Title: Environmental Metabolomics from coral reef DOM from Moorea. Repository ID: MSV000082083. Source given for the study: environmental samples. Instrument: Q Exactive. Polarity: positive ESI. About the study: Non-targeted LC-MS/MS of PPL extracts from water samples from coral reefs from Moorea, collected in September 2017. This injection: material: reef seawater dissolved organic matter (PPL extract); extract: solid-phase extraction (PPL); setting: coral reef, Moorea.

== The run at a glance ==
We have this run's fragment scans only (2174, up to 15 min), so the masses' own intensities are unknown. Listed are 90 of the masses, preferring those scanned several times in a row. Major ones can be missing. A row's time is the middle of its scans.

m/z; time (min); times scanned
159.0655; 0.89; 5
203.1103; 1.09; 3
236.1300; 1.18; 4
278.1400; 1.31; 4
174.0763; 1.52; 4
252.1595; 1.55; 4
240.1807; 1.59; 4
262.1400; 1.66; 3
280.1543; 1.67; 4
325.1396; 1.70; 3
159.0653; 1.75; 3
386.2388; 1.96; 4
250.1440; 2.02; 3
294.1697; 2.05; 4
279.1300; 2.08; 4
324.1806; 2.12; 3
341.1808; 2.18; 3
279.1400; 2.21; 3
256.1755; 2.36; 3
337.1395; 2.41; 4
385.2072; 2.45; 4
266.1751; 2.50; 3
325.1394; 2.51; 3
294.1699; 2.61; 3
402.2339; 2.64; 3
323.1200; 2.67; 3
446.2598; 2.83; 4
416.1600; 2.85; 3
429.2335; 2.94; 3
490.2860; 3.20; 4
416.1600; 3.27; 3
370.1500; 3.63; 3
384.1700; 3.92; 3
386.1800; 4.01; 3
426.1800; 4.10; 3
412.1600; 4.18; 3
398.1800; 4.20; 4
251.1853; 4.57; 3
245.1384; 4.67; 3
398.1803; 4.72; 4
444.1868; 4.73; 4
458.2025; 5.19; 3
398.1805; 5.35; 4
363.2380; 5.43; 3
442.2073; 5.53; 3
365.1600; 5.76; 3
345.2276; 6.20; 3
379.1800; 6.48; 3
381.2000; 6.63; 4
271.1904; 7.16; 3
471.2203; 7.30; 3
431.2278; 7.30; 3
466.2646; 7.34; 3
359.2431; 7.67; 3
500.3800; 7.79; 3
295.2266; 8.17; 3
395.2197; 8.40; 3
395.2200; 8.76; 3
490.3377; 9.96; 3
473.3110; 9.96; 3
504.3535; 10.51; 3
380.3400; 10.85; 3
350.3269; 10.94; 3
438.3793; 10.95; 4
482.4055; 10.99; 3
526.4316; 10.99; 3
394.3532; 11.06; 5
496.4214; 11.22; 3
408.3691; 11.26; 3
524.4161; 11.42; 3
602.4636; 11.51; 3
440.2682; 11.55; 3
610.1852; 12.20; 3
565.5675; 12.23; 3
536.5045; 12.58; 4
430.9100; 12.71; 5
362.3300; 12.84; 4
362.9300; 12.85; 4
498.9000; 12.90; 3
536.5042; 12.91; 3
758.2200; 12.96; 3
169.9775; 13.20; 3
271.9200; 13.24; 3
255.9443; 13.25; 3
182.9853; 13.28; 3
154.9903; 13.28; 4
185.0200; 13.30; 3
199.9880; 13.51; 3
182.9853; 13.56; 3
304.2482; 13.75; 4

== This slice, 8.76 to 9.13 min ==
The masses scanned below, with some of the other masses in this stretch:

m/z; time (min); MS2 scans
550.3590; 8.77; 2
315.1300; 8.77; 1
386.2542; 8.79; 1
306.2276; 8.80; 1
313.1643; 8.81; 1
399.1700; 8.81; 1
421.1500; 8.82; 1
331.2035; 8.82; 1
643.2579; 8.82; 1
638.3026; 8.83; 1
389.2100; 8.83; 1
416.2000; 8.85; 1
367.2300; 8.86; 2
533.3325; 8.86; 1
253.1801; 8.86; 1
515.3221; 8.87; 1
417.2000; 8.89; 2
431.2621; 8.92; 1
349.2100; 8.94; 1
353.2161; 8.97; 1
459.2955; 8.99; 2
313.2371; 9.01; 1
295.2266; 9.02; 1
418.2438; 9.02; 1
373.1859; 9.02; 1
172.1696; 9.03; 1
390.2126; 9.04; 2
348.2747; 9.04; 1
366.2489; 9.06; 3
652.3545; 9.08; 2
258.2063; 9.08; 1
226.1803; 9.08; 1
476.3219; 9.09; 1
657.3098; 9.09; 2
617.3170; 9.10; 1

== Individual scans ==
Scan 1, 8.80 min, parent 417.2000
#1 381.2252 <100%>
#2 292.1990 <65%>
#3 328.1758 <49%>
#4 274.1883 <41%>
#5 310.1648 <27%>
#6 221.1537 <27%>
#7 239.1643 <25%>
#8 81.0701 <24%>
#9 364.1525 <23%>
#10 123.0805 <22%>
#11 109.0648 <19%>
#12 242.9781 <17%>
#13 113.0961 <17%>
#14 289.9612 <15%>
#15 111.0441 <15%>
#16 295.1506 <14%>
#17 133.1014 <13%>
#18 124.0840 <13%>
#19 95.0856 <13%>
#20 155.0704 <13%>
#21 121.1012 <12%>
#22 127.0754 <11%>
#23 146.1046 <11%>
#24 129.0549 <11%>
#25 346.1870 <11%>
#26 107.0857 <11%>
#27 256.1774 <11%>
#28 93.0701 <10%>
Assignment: By mass alone: 155.0704 C8H11O3+, 133.1014 C10H13+, 129.0549 C6H9O3+, 127.0754 C7H11O2+, 123.0805 C8H11O+, 121.1012 C9H13+, 113.0961 C7H13O+, 111.0441 C6H7O2+, 109.0648 C7H9O+, 107.0857 C8H11+, 95.0856 C7H11+, 93.0701 C7H9+, 81.0701 C6H9+.

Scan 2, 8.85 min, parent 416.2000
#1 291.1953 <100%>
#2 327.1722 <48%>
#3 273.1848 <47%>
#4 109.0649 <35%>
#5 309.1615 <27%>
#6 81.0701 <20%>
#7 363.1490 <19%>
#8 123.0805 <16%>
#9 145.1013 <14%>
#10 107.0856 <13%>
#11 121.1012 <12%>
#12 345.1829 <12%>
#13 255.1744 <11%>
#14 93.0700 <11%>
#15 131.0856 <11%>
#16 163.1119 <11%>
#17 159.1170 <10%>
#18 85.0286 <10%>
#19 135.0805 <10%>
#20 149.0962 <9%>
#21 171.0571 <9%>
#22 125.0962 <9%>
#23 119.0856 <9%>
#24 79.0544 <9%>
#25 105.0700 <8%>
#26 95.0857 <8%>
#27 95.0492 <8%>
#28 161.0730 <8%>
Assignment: Ranked ion formulas (unconfirmed): C22H30N3O3S+, score 0.43. By mass alone: 163.1119 C11H15O+, 159.1170 C12H15+, 149.0962 C10H13O+, 145.1013 C11H13+, 135.0805 C9H11O+, 131.0856 C10H11+, 125.0962 C8H13O+, 123.0805 C8H11O+, 121.1012 C9H13+, 119.0856 C9H11+, 109.0649 C7H9O+, 107.0856 C8H11+, 105.0700 C8H9+, 95.0857 C7H11+, 95.0492 C6H7O+, 93.0700 C7H9+, 85.0286 C4H5O2+, 81.0701 C6H9+, 79.0544 C6H7+.

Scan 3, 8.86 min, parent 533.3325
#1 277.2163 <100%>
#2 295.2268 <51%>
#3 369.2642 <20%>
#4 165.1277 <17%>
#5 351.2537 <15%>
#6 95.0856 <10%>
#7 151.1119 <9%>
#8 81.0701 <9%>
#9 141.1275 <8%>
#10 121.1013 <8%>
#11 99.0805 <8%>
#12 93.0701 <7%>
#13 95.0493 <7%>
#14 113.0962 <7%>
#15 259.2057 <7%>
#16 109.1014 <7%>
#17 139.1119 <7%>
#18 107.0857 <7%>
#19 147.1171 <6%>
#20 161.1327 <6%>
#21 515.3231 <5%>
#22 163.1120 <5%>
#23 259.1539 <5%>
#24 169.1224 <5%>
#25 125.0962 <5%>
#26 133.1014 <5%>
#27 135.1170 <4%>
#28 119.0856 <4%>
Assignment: Likely formula C27H48O10 ([M+H]+, ion C27H49O10+). Estimated probability 0.75.
Peak formulas, by exact mass: m/z 515.3231 C27H47O9+; m/z 369.2642 C21H37O5+; m/z 351.2537 C21H35O4+; m/z 295.2268 C18H31O3+; m/z 277.2163 C18H29O2+; m/z 259.2057 C18H27O+; m/z 259.1539 C13H23O5+; m/z 169.1224 C10H17O2+; m/z 165.1277 C11H17O+; m/z 163.1120 C11H15O+; m/z 161.1327 C12H17+; m/z 151.1119 C10H15O+; m/z 147.1171 C11H15+; m/z 141.1275 C9H17O+; m/z 139.1119 C9H15O+; m/z 135.1170 C10H15+; m/z 133.1014 C10H13+; m/z 125.0962 C8H13O+; m/z 121.1013 C9H13+; m/z 119.0856 C9H11+; m/z 113.0962 C7H13O+; m/z 109.1014 C8H13+; m/z 107.0857 C8H11+; m/z 99.0805 C6H11O+; m/z 95.0856 C7H11+; m/z 95.0493 C6H7O+; m/z 93.0701 C7H9+; m/z 81.0701 C6H9+

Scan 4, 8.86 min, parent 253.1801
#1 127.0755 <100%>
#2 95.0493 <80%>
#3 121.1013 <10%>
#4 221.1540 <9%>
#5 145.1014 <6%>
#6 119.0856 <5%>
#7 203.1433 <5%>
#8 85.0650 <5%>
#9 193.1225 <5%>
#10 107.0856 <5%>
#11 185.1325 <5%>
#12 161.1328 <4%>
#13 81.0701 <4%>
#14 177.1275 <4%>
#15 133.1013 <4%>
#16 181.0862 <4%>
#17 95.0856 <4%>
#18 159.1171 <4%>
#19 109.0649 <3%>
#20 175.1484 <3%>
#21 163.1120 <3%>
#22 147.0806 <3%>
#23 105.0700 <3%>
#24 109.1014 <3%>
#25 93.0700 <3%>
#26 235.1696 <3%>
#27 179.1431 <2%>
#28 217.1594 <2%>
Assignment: Likely formula C15H24O3 ([M+H]+, ion C15H25O3+). Estimated probability 0.90.
Peak formulas, by exact mass: m/z 221.1540 C14H21O2+; m/z 203.1433 C14H19O+; m/z 193.1225 C12H17O2+; m/z 185.1325 C14H17+; m/z 161.1328 C12H17+; m/z 127.0755 C7H11O2+; m/z 121.1013 C9H13+; m/z 119.0856 C9H11+; m/z 107.0856 C8H11+; m/z 95.0493 C6H7O+; m/z 85.0650 C5H9O+

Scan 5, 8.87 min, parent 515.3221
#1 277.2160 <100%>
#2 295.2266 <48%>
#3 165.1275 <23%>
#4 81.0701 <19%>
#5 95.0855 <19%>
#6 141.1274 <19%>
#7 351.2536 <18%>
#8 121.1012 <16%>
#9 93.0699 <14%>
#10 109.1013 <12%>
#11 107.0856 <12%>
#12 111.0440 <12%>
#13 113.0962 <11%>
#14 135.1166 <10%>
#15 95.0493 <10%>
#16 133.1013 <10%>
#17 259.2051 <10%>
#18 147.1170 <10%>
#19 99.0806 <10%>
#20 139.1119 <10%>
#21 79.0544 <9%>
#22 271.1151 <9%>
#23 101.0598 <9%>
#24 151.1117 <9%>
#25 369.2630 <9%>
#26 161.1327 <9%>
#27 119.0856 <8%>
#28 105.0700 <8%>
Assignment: Appears at about the same time as scan 3, and the two masses fit one molecule, C27H48O10, as [M+H]+ there and [M+H-H2O]+ here. That would make the ion C27H47O9+.
Peak formulas, by exact mass: m/z 369.2630 C21H37O5+; m/z 351.2536 C21H35O4+; m/z 295.2266 C18H31O3+; m/z 277.2160 C18H29O2+; m/z 259.2051 C18H27O+; m/z 165.1275 C11H17O+; m/z 161.1327 C12H17+; m/z 151.1117 C10H15O+; m/z 147.1170 C11H15+; m/z 141.1274 C9H17O+; m/z 139.1119 C9H15O+; m/z 135.1166 C10H15+; m/z 133.1013 C10H13+; m/z 121.1012 C9H13+; m/z 119.0856 C9H11+; m/z 113.0962 C7H13O+; m/z 111.0440 C6H7O2+; m/z 109.1013 C8H13+; m/z 107.0856 C8H11+; m/z 105.0700 C8H9+; m/z 101.0598 C5H9O2+; m/z 99.0806 C6H11O+; m/z 95.0855 C7H11+; m/z 95.0493 C6H7O+; m/z 93.0699 C7H9+; m/z 81.0701 C6H9+; m/z 79.0544 C6H7+

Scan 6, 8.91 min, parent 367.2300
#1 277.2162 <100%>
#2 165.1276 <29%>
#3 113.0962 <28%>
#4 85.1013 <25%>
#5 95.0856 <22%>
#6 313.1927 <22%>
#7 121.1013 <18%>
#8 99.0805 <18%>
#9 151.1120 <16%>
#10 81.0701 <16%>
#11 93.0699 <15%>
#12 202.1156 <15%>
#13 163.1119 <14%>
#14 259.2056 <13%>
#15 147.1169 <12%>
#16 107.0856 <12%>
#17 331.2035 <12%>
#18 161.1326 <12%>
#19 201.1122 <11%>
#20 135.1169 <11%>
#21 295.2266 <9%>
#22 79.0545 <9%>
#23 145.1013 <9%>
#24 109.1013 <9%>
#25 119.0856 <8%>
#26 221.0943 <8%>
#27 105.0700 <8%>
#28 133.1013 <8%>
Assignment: Ranked ion formulas (unconfirmed): C21H35O3S+, score 0.23. By mass alone: 165.1276 C11H17O+, 163.1119 C11H15O+, 161.1326 C12H17+, 151.1120 C10H15O+, 147.1169 C11H15+, 145.1013 C11H13+, 135.1169 C10H15+, 133.1013 C10H13+, 121.1013 C9H13+, 119.0856 C9H11+, 113.0962 C7H13O+, 109.1013 C8H13+, 107.0856 C8H11+, 105.0700 C8H9+, 99.0805 C6H11O+, 95.0856 C7H11+, 93.0699 C7H9+, 85.1013 C6H13+, 81.0701 C6H9+, 79.0545 C6H7+.

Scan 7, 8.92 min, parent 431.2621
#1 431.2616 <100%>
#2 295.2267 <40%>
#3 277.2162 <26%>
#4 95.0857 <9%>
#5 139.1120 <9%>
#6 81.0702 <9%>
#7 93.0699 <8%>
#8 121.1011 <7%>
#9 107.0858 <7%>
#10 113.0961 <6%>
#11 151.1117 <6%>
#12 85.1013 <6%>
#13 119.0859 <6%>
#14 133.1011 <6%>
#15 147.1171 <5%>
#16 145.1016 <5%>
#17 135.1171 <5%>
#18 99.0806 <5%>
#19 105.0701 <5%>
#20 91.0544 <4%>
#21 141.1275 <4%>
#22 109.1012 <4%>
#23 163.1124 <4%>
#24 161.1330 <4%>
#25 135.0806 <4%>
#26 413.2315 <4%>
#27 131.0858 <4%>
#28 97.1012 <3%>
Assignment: Likely formula C20H40O8 ([M+Na]+, ion C20H40NaO8+). Another ion of the same compound would help confirm this. Estimated probability 0.90.
Peak formulas, by exact mass: m/z 431.2616 precursor; m/z 295.2267 C18H31O3+; m/z 277.2162 C18H29O2+; m/z 163.1124 C11H15O+; m/z 161.1330 C12H17+; m/z 151.1117 C10H15O+; m/z 147.1171 C11H15+; m/z 145.1016 C11H13+; m/z 141.1275 C9H17O+; m/z 139.1120 C9H15O+; m/z 135.1171 C10H15+; m/z 135.0806 C9H11O+; m/z 133.1011 C10H13+; m/z 131.0858 C10H11+; m/z 121.1011 C9H13+; m/z 119.0859 C9H11+; m/z 113.0961 C7H13O+; m/z 109.1012 C8H13+; m/z 107.0858 C8H11+; m/z 105.0701 C8H9+; m/z 99.0806 C6H11O+; m/z 97.1012 C7H13+; m/z 95.0857 C7H11+; m/z 93.0699 C7H9+; m/z 91.0544 C7H7+; m/z 85.1013 C6H13+; m/z 81.0702 C6H9+

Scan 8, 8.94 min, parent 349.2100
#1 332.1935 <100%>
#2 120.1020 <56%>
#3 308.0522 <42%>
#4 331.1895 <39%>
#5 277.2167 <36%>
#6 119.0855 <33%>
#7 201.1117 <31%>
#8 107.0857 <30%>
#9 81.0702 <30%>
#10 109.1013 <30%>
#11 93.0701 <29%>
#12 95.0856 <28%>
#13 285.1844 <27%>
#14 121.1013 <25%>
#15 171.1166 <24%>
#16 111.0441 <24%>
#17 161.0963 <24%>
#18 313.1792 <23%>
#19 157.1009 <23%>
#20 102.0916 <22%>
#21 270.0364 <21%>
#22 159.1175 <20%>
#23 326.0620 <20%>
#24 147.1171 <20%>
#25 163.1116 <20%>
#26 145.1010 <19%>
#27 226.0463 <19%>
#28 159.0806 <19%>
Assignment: Ion formula probably C17H30N2NaO4+. Another ion of the same compound would help confirm this. Estimated probability 0.56.
Peak formulas, by exact mass: m/z 201.1117 C10H17O4+; m/z 171.1166 C13H15+; m/z 163.1116 C11H15O+; m/z 161.0963 C11H13O+; m/z 159.1175 C12H15+; m/z 159.0806 C11H11O+; m/z 157.1009 C12H13+; m/z 147.1171 C11H15+; m/z 145.1010 C11H13+; m/z 121.1013 C9H13+; m/z 120.1020 C5H14NO2+; m/z 119.0855 C9H11+; m/z 111.0441 C6H7O2+; m/z 109.1013 C8H13+; m/z 107.0857 C8H11+; m/z 102.0916 C5H12NO+; m/z 95.0856 C7H11+; m/z 93.0701 C7H9+; m/z 81.0702 C6H9+

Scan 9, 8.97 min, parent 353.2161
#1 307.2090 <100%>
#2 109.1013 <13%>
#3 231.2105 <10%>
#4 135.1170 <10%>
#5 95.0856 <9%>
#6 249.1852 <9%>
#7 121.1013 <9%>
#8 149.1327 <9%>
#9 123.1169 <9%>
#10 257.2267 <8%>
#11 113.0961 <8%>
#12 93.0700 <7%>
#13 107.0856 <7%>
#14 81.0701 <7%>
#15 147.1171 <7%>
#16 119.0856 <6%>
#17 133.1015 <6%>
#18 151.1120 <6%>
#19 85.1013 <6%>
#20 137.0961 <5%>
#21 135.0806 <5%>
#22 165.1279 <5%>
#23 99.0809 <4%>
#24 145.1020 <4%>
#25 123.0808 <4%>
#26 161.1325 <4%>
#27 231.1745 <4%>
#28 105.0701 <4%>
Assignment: Likely formula C20H32O3S ([M+H]+, ion C20H33O3S+). Estimated probability 0.86.
Peak formulas, by exact mass: m/z 307.2090 C19H31OS+; m/z 257.2267 C19H29+; m/z 249.1852 C16H25O2+; m/z 231.2105 C17H27+; m/z 165.1279 C11H17O+; m/z 151.1120 C10H15O+; m/z 149.1327 C11H17+; m/z 147.1171 C11H15+; m/z 145.1020 C11H13+; m/z 137.0961 C9H13O+; m/z 135.1170 C10H15+; m/z 135.0806 C9H11O+; m/z 133.1015 C10H13+; m/z 123.1169 C9H15+; m/z 123.0808 C8H11O+; m/z 121.1013 C9H13+; m/z 119.0856 C9H11+; m/z 113.0961 C7H13O+; m/z 109.1013 C8H13+; m/z 107.0856 C8H11+; m/z 99.0809 C6H11O+; m/z 95.0856 C7H11+; m/z 93.0700 C7H9+; m/z 85.1013 C6H13+; m/z 81.0701 C6H9+

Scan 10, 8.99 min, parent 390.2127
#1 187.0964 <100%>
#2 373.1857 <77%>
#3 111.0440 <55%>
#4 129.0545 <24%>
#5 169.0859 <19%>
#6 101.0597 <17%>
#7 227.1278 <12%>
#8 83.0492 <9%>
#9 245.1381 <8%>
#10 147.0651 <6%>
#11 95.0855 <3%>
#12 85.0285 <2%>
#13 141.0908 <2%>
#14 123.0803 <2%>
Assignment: The ion is C18H32NO8+. Estimated probability 1.00. Class: Carboxylic acids and derivatives.
Peak formulas, by exact mass: m/z 373.1857 C18H29O8+; m/z 245.1381 C12H21O5+; m/z 227.1278 C12H19O4+; m/z 187.0964 C9H15O4+; m/z 169.0859 C9H13O3+; m/z 147.0651 C6H11O4+; m/z 129.0545 C6H9O3+; m/z 111.0440 C6H7O2+; m/z 101.0597 C5H9O2+; m/z 83.0492 C5H7O+

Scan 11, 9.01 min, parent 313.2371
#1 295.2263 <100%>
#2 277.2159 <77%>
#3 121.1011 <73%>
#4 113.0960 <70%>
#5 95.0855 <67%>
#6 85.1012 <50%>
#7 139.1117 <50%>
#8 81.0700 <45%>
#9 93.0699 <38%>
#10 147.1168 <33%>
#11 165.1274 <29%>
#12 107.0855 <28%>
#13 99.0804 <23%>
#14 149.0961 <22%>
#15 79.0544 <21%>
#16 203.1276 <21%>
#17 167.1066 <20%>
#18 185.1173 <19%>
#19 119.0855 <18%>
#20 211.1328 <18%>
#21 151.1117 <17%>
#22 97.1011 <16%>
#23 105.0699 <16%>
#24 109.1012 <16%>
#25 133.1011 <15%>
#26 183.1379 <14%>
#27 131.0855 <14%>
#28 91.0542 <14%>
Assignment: The ion is C18H33O4+. Estimated probability 0.99.
Peak formulas, by exact mass: m/z 295.2263 C18H31O3+; m/z 277.2159 C18H29O2+; m/z 211.1328 C12H19O3+; m/z 203.1276 C10H19O4+; m/z 185.1173 C10H17O3+; m/z 183.1379 C11H19O2+; m/z 167.1066 C10H15O2+; m/z 165.1274 C11H17O+; m/z 151.1117 C10H15O+; m/z 149.0961 C10H13O+; m/z 147.1168 C11H15+; m/z 139.1117 C9H15O+; m/z 133.1011 C10H13+; m/z 131.0855 C10H11+; m/z 121.1011 C9H13+; m/z 119.0855 C9H11+; m/z 113.0960 C7H13O+; m/z 109.1012 C8H13+; m/z 107.0855 C8H11+; m/z 105.0699 C8H9+; m/z 99.0804 C6H11O+; m/z 97.1011 C7H13+; m/z 95.0855 C7H11+; m/z 93.0699 C7H9+; m/z 91.0542 C7H7+; m/z 85.1012 C6H13+; m/z 81.0700 C6H9+; m/z 79.0544 C6H7+

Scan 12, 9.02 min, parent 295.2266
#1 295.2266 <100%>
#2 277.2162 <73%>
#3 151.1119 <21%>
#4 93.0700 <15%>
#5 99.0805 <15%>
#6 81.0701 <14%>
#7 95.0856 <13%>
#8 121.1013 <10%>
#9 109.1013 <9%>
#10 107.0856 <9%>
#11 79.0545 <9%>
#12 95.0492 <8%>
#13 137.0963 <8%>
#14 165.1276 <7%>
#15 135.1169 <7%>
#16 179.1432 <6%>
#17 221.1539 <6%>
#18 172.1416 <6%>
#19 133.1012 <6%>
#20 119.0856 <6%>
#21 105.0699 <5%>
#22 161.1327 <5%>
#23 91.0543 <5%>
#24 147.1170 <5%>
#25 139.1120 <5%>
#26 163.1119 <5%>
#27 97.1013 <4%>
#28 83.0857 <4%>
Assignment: The ion is C18H31O3+. Estimated probability 1.00.
Peak formulas, by exact mass: m/z 295.2266 precursor; m/z 277.2162 C18H29O2+; m/z 221.1539 C14H21O2+; m/z 179.1432 C12H19O+; m/z 165.1276 C11H17O+; m/z 163.1119 C11H15O+; m/z 161.1327 C12H17+; m/z 151.1119 C10H15O+; m/z 147.1170 C11H15+; m/z 139.1120 C9H15O+; m/z 137.0963 C9H13O+; m/z 135.1169 C10H15+; m/z 133.1012 C10H13+; m/z 121.1013 C9H13+; m/z 119.0856 C9H11+; m/z 109.1013 C8H13+; m/z 107.0856 C8H11+; m/z 105.0699 C8H9+; m/z 99.0805 C6H11O+; m/z 97.1013 C7H13+; m/z 95.0856 C7H11+; m/z 95.0492 C6H7O+; m/z 93.0700 C7H9+; m/z 91.0543 C7H7+; m/z 83.0857 C6H11+; m/z 81.0701 C6H9+; m/z 79.0545 C6H7+

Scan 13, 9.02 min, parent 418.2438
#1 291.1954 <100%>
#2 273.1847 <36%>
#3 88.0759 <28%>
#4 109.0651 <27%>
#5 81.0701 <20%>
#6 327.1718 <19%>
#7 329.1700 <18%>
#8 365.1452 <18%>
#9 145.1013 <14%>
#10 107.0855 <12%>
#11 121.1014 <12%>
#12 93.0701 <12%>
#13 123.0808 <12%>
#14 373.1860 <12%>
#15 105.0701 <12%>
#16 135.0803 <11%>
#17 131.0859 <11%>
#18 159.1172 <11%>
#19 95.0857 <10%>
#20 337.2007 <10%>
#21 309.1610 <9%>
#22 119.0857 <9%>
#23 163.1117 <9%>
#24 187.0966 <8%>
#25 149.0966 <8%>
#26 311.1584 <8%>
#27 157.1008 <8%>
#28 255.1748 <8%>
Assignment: Ion formula probably C20H36NO8+. Estimated probability 0.56.
Peak formulas, by exact mass: m/z 373.1860 C18H29O8+; m/z 337.2007 C19H29O5+; m/z 291.1954 C18H27O3+; m/z 273.1847 C18H25O2+; m/z 255.1748 C18H23O+; m/z 187.0966 C9H15O4+; m/z 163.1117 C11H15O+; m/z 159.1172 C12H15+; m/z 157.1008 C12H13+; m/z 149.0966 C10H13O+; m/z 145.1013 C11H13+; m/z 135.0803 C9H11O+; m/z 131.0859 C10H11+; m/z 123.0808 C8H11O+; m/z 121.1014 C9H13+; m/z 119.0857 C9H11+; m/z 109.0651 C7H9O+; m/z 107.0855 C8H11+; m/z 105.0701 C8H9+; m/z 95.0857 C7H11+; m/z 93.0701 C7H9+; m/z 88.0759 C4H10NO+; m/z 81.0701 C6H9+

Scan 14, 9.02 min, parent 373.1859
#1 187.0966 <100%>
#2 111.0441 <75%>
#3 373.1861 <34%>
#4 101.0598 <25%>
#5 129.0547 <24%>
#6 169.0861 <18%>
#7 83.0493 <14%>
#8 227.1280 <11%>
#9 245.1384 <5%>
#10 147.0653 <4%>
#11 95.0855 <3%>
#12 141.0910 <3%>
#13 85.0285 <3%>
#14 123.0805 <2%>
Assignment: The ion is C18H29O8+. Estimated probability 0.96.
Peak formulas, by exact mass: m/z 373.1861 precursor; m/z 245.1384 C12H21O5+; m/z 227.1280 C12H19O4+; m/z 187.0966 C9H15O4+; m/z 169.0861 C9H13O3+; m/z 147.0653 C6H11O4+; m/z 129.0547 C6H9O3+; m/z 111.0441 C6H7O2+; m/z 101.0598 C5H9O2+; m/z 83.0493 C5H7O+

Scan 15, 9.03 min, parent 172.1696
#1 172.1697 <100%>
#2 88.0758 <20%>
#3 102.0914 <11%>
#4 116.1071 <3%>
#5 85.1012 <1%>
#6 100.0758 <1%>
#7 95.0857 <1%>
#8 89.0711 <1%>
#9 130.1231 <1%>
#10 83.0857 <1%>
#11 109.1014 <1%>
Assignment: Likely formula C10H21NO ([M+H]+, ion C10H22NO+). Estimated probability 1.00.
Chance of each structure for C10H21NO [M+H]+: Decanamide, CCCCCCCCCC(N)=O: 0.20; other: 0.80
Peak formulas, by exact mass: m/z 172.1697 precursor; m/z 116.1071 C6H14NO+; m/z 102.0914 C5H12NO+; m/z 100.0758 C5H10NO+; m/z 95.0857 C7H11+; m/z 88.0758 C4H10NO+; m/z 85.1012 C6H13+

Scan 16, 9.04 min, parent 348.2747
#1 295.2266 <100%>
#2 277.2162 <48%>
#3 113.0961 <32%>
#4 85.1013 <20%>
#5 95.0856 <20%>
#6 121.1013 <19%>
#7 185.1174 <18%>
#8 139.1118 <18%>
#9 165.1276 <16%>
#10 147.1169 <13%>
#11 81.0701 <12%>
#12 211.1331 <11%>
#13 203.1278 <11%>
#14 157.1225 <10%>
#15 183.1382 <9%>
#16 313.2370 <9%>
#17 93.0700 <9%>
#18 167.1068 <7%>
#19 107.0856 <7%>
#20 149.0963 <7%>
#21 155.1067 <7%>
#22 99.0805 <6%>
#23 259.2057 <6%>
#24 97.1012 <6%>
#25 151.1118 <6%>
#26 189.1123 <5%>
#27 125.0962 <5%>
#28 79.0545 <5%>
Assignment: Tentatively the lipid FA 18:1;O3 (C18H34O5, [M+NH4]+). Estimated probability 0.58.
Peak formulas, by exact mass: m/z 313.2370 C18H33O4+; m/z 295.2266 C18H31O3+; m/z 277.2162 C18H29O2+; m/z 259.2057 C18H27O+; m/z 203.1278 C10H19O4+; m/z 189.1123 C9H17O4+; m/z 185.1174 C10H17O3+; m/z 183.1382 C11H19O2+; m/z 167.1068 C10H15O2+; m/z 165.1276 C11H17O+; m/z 157.1225 C9H17O2+; m/z 155.1067 C9H15O2+; m/z 151.1118 C10H15O+; m/z 149.0963 C10H13O+; m/z 147.1169 C11H15+; m/z 139.1118 C9H15O+; m/z 125.0962 C8H13O+; m/z 121.1013 C9H13+; m/z 113.0961 C7H13O+; m/z 107.0856 C8H11+; m/z 99.0805 C6H11O+; m/z 97.1012 C7H13+; m/z 95.0856 C7H11+; m/z 93.0700 C7H9+; m/z 85.1013 C6H13+; m/z 81.0701 C6H9+; m/z 79.0545 C6H7+

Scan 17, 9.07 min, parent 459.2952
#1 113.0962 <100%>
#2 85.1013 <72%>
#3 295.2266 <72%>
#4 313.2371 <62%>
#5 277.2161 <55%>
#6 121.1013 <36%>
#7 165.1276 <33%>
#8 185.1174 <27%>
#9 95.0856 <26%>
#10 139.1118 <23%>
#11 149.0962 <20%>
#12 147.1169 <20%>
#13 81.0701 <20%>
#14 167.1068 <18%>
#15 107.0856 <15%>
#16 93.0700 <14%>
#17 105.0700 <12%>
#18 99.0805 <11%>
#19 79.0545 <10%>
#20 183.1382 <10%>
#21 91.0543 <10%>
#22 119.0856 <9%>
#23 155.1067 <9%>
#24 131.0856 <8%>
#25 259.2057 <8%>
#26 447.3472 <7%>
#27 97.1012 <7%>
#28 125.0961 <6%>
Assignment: Ion formula probably C24H43O8+. Another ion of the same compound would help confirm this. Estimated probability 0.76.
Peak formulas, by exact mass: m/z 313.2371 C18H33O4+; m/z 295.2266 C18H31O3+; m/z 277.2161 C18H29O2+; m/z 185.1174 C10H17O3+; m/z 183.1382 C11H19O2+; m/z 167.1068 C10H15O2+; m/z 165.1276 C11H17O+; m/z 155.1067 C9H15O2+; m/z 149.0962 C10H13O+; m/z 147.1169 C11H15+; m/z 139.1118 C9H15O+; m/z 131.0856 C10H11+; m/z 125.0961 C8H13O+; m/z 121.1013 C9H13+; m/z 119.0856 C9H11+; m/z 113.0962 C7H13O+; m/z 107.0856 C8H11+; m/z 105.0700 C8H9+; m/z 99.0805 C6H11O+; m/z 97.1012 C7H13+; m/z 95.0856 C7H11+; m/z 93.0700 C7H9+; m/z 91.0543 C7H7+; m/z 85.1013 C6H13+; m/z 81.0701 C6H9+; m/z 79.0545 C6H7+

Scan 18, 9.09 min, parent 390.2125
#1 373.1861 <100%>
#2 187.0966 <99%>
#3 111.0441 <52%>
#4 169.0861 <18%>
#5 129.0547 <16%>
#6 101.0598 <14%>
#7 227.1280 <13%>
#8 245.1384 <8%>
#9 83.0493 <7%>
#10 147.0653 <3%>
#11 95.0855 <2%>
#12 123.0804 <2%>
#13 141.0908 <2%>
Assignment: The ion is C18H32NO8+. Estimated probability 1.00. Class: Carboxylic acids and derivatives.
Peak formulas, by exact mass: m/z 373.1861 C18H29O8+; m/z 245.1384 C12H21O5+; m/z 227.1280 C12H19O4+; m/z 187.0966 C9H15O4+; m/z 169.0861 C9H13O3+; m/z 129.0547 C6H9O3+; m/z 111.0441 C6H7O2+; m/z 101.0598 C5H9O2+; m/z 83.0493 C5H7O+

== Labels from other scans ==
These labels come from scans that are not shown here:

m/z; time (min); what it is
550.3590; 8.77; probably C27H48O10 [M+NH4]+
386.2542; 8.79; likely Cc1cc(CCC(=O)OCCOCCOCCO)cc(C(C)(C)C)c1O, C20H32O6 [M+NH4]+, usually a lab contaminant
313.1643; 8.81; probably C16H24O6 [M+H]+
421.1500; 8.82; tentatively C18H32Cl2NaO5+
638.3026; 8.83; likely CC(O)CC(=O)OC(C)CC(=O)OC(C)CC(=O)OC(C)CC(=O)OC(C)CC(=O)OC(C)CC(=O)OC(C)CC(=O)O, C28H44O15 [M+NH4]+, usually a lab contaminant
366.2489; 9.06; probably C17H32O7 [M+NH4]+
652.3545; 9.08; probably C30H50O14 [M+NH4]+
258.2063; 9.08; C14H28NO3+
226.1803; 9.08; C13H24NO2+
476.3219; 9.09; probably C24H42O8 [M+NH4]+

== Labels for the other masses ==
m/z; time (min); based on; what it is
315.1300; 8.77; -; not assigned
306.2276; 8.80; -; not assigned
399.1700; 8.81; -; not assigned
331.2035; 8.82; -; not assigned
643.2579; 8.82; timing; probably [M+Na]+ of the molecule that gives 638.3026 (C28H44O15), usually a lab contaminant
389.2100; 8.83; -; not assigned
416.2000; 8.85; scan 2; not assigned
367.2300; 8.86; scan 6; not assigned
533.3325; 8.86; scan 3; probably C27H48O10 [M+H]+
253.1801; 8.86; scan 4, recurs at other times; probably C15H24O3 [M+H]+ (perhaps background, or a peak's tail)
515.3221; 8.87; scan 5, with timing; probably [M+H-H2O]+ of the molecule that gives 533.3325 (C27H48O10)
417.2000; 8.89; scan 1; not assigned
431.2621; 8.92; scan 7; probably C20H40O8 [M+Na]+
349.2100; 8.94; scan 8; tentatively C17H30N2NaO4+
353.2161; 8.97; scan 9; probably C20H32O3S [M+H]+
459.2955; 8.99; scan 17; tentatively C24H43O8+
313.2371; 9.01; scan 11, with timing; probably [M+H-H2O]+ of the molecule that gives 348.2747 (tentatively FA 18:1;O3)
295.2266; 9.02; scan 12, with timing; probably [M+H-2H2O]+ of the molecule that gives 348.2747 (tentatively FA 18:1;O3)
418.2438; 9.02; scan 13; tentatively C20H36NO8+
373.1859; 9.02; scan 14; C18H29O8+
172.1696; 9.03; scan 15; probably C10H21NO [M+H]+
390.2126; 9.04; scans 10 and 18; C18H32NO8+
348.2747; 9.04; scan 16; tentatively FA 18:1;O3, C18H34O5 [M+NH4]+
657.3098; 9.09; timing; probably [M+Na]+ of the molecule that gives 652.3545 (C30H50O14)
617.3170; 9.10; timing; probably [M+H-H2O]+ of the molecule that gives 652.3545 (C30H50O14)

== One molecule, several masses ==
- At 8.83 min, 2 masses probably come from one molecule, likely CC(O)CC(=O)OC(C)CC(=O)OC(C)CC(=O)OC(C)CC(=O)OC(C)CC(=O)OC(C)CC(=O)OC(C)CC(=O)O (C28H44O15), usually a lab contaminant: 638.3026 [M+NH4]+ and 643.2579 [M+Na]+.
- At 8.86 min, 2 masses probably come from one molecule, C27H48O10: 533.3325 [M+H]+ and 515.3221 [M+H-H2O]+.
- At 9.04 min, 3 masses probably come from one molecule, tentatively FA 18:1;O3 (C18H34O5): 348.2747 [M+NH4]+, 313.2371 [M+H-H2O]+ and 295.2266 [M+H-2H2O]+.
- At 9.08 min, 3 masses probably come from one molecule, C30H50O14: 652.3545 [M+NH4]+, 657.3098 [M+Na]+ and 617.3170 [M+H-H2O]+.